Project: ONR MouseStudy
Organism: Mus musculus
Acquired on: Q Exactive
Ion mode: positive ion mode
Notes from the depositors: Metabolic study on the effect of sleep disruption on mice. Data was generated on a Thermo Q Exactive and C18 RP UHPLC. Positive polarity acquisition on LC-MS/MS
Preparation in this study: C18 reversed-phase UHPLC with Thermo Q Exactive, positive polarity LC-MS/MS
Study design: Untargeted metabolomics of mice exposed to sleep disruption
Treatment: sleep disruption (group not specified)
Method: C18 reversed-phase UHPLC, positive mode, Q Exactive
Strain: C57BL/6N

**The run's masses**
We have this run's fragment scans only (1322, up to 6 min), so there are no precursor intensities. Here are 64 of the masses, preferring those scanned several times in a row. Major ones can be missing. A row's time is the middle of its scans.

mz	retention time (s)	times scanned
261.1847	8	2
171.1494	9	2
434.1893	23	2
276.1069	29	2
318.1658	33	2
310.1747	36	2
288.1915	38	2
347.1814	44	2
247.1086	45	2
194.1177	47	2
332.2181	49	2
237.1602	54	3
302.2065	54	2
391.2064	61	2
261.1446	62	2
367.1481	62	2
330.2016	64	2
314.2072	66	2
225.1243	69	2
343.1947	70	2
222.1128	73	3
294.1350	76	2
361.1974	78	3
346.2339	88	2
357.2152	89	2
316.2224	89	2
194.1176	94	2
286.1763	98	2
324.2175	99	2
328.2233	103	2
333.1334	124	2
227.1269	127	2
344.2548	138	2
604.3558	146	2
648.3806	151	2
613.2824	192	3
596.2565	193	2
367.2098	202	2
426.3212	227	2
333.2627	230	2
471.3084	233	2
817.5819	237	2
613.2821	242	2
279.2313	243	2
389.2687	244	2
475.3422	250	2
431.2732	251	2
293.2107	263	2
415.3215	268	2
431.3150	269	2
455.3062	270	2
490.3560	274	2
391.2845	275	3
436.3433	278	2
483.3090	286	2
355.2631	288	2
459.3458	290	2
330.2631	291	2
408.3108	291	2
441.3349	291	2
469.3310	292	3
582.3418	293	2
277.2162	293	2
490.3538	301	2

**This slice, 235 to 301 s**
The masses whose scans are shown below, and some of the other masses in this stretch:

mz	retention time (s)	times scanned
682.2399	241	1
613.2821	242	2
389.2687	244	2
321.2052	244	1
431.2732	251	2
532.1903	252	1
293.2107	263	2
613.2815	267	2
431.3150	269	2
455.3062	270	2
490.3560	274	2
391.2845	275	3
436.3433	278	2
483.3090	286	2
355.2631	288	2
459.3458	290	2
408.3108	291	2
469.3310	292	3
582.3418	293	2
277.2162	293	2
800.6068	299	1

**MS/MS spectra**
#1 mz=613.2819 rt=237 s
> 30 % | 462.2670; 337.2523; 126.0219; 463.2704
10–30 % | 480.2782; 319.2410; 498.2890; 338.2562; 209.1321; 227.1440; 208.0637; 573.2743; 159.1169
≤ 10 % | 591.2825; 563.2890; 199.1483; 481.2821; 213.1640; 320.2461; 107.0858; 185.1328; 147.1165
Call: [M+NH4]+ of C26H45NO10S2; a weak lead is 3-Sulfocholyltaurine, CC(CCC(=O)NCCS(=O)(=O)O)C1CCC2C3C(O)CC4CC(OS(=O)(=O)O)CCC4(C)C3CC(O)C12C or something close to it. Class: Steroids and steroid derivatives.
Peak assignments:
107.0858: C8H11+
126.0219: C2H8NO3S+
159.1169: C12H15+
199.1483: C15H19+
208.0637: C7H14NO4S+
213.1640: C16H21+
227.1440: C16H19O+
480.2782: C22H42NO10+ (C4H7NS2 lost)
573.2743: C25H49O10S2+ (CN2 lost)
Structure candidates for C26H45NO10S2 [M+NH4]+, most likely first:
3-Sulfocholyltaurine, CC(CCC(=O)NCCS(=O)(=O)O)C1CCC2C3C(O)CC4CC(OS(=O)(=O)O)CCC4(C)C3CC(O)C12C 28%
CC(CCC(=O)NCCS(=O)(=O)O)C1CCC2C3C(OS(=O)(=O)O)CC4CC(O)CCC4(C)C3CC(O)C12C 14%
CC(CCC(=O)NCCS(=O)(=O)O)C1CCC2C3C(O)CC4CC(O)CCC4(C)C3CC(OS(=O)(=O)O)C12C (in silico) 3%
not listed 55%

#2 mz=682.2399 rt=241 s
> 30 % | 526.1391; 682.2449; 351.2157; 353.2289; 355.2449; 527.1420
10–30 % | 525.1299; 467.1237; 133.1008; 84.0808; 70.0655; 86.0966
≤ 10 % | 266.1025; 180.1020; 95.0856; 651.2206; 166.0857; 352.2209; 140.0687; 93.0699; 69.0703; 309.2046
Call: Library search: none. No confident formula. Low-mass fragments fit 133.1008 C10H13+, 95.0856 C7H11+, 93.0699 C7H9+, 86.0966 C5H12N+, 84.0808 C5H10N+, 70.0655 C4H8N+, 69.0703 C5H9+.

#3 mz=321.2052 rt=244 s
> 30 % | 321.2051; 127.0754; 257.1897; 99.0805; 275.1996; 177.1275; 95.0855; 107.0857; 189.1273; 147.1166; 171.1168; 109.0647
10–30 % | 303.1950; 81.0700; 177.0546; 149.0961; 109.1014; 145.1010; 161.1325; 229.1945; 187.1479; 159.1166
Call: Ion C19H29O4+, likely [M+H]+ of C19H28O4; structure open.
Peak assignments:
81.0700: C6H9+
95.0855: C7H11+
99.0805: C6H11O+
107.0857: C8H11+
109.0647: C7H9O+
109.1014: C8H13+
127.0754: C7H11O2+ (C12H18O2 lost)
145.1010: C11H13+ (C8H16O4 lost)
147.1166: C11H15+ (C8H14O4 lost)
149.0961: C10H13O+ (C9H16O3 lost)
159.1166: C12H15+ (C7H14O4 lost)
161.1325: C12H17+ (C7H12O4 lost)
171.1168: C13H15+ (C6H14O4 lost)
177.0546: C10H9O3+ (C9H20O lost)
177.1275: C12H17O+ (C7H12O3 lost)
187.1479: C14H19+ (C5H10O4 lost)
189.1273: C13H17O+ (C6H12O3 lost)
229.1945: C17H25+ (C2H4O4 lost)
257.1897: C18H25O+ (CH2O2 + H2O lost)
275.1996: C18H27O2+ (CH2O2 lost)
303.1950: C19H27O3+ (H2O lost)
321.2051: C19H29O4+ (precursor)

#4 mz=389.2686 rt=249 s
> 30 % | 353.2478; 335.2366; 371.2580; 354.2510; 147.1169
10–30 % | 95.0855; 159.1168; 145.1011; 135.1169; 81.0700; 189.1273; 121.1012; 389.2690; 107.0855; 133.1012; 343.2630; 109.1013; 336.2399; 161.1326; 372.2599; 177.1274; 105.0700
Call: [M+H]+ of C24H36O4; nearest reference CC(CCC(=O)O)C1CCC2C3CC(=O)C4CC(=O)CCC4(C)C3CCC12C, or a close isomer. The isomer 7alpha-hydroxy-3-oxochol-4-en-24-oic Acid (CC(CCC(=O)O)C1CCC2C3C(O)C=C4CC(=O)CCC4(C)C3CCC12C) fits about as well.
Peak assignments:
95.0855: C7H11+
105.0700: C8H9+
107.0855: C8H11+
121.1012: C9H13+
133.1012: C10H13+
135.1169: C10H15+
145.1011: C11H13+
147.1169: C11H15+
159.1168: C12H15+
161.1326: C12H17+
177.1274: C12H17O+
189.1273: C13H17O+
335.2366: C24H31O+ (3 H2O lost)
353.2478: C24H33O2+ (2 H2O lost)
371.2580: C24H35O3+ (H2O lost)
389.2690: C24H37O4+ (precursor)

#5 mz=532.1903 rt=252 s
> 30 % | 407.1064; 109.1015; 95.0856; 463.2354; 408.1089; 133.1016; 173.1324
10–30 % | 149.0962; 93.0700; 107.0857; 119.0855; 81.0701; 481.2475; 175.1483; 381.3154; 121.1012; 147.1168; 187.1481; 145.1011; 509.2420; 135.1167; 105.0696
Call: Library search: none. Formula candidates: C37H26NO3+ 0.72. Under C37H26NO3+: assigned ions: 145.1011 C11H13+, 119.0855 C9H11+, 107.0857 C8H11+, 105.0696 C8H9+, 95.0856 C7H11+, 93.0700 C7H9+, 81.0701 C6H9+.

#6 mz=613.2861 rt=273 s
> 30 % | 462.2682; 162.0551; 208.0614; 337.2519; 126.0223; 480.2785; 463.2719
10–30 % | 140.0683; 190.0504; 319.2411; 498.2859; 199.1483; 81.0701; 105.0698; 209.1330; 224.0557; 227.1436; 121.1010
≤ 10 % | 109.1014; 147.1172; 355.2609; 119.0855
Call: [M+NH4]+ of C26H45NO10S2; a weak lead is 3-Sulfocholyltaurine, CC(CCC(=O)NCCS(=O)(=O)O)C1CCC2C3C(O)CC4CC(OS(=O)(=O)O)CCC4(C)C3CC(O)C12C or something close to it. Class: Steroids and steroid derivatives.
Peak assignments:
81.0701: C6H9+
105.0698: C8H9+
109.1014: C8H13+
119.0855: C9H11+
121.1010: C9H13+
126.0223: C2H8NO3S+
147.1172: C11H15+
162.0551: C9H8NO2+
190.0504: C10H8NO3+
199.1483: C15H19+
208.0614: C10H10NO4+
227.1436: C16H19O+
355.2609: C19H35N2O4+
462.2682: C22H40NO9+ (C4H9NOS2 lost)
480.2785: C22H42NO10+ (C4H7NS2 lost)
Structure candidates for C26H45NO10S2 [M+NH4]+, most likely first:
3-Sulfocholyltaurine, CC(CCC(=O)NCCS(=O)(=O)O)C1CCC2C3C(O)CC4CC(OS(=O)(=O)O)CCC4(C)C3CC(O)C12C 14%
CC(CCC(=O)NCCS(=O)(=O)O)C1CCC2C3C(OS(=O)(=O)O)CC4CC(O)CCC4(C)C3CC(O)C12C 7%
CC(CCC(=O)NCCS(=O)(=O)O)C1CCC2C3C(O)CC4CC(O)CCC4(C)C3CC(OS(=O)(=O)O)C12C (in silico) 3%
not listed 76%

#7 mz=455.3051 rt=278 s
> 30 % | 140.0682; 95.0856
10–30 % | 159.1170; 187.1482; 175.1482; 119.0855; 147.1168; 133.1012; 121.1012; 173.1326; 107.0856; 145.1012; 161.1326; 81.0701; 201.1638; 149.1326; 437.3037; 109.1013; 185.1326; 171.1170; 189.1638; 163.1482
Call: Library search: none. No confident formula. Low-mass fragments fit 173.1326 C13H17+, 171.1170 C13H15+, 163.1482 C12H19+, 161.1326 C12H17+, 159.1170 C12H15+, 149.1326 C11H17+, 147.1168 C11H15+, 145.1012 C11H13+, 133.1012 C10H13+, 121.1012 C9H13+, 119.0855 C9H11+, 109.1013 C8H13+, 107.0856 C8H11+, 95.0856 C7H11+, 81.0701 C6H9+.

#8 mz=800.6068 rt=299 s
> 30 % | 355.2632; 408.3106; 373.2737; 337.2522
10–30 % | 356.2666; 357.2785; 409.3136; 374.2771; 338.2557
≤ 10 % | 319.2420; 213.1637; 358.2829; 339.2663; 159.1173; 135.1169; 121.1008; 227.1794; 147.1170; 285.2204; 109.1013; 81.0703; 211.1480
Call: Best ion formula, uncertain: C48H82NO8+. Another ion of the same compound would help confirm this.
Peak assignments:
213.1637: C16H21+
319.2420: C24H31+
337.2522: C24H33O+
355.2632: C24H35O2+
357.2785: C24H37O2+
373.2737: C24H37O3+
408.3106: C24H42NO4+

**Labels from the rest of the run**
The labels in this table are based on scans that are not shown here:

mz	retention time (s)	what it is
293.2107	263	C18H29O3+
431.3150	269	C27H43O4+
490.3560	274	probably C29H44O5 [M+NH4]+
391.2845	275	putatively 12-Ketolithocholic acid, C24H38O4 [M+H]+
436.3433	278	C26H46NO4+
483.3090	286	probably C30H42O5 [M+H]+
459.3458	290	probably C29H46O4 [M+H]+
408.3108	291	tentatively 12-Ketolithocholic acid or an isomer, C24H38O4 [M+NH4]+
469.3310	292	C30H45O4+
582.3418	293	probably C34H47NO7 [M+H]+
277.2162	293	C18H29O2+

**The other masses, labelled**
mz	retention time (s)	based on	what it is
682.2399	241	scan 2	unlabelled
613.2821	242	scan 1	tentatively 3-Sulfocholyltaurine or an isomer, C26H45NO10S2 [M+NH4]+
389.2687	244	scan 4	tentatively CC(CCC(=O)O)C1CCC2C3CC(=O)C4CC(=O)CCC4(C)C3CCC12C or an isomer, C24H36O4 [M+H]+
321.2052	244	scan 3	probably C19H28O4 [M+H]+
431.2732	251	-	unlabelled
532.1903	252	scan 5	unlabelled
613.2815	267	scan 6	tentatively 3-Sulfocholyltaurine or an isomer, C26H45NO10S2 [M+NH4]+
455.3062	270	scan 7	unlabelled
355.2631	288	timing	probably [M+H-2H2O]+ of the molecule that gives 408.3108 (tentatively 12-Ketolithocholic acid or an isomer)
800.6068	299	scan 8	tentatively C48H82NO8+

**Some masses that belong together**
- At 291 s, 2 masses probably come from one molecule, tentatively 12-Ketolithocholic acid or an isomer (C24H38O4): 408.3108 [M+NH4]+ and 355.2631 [M+H-2H2O]+.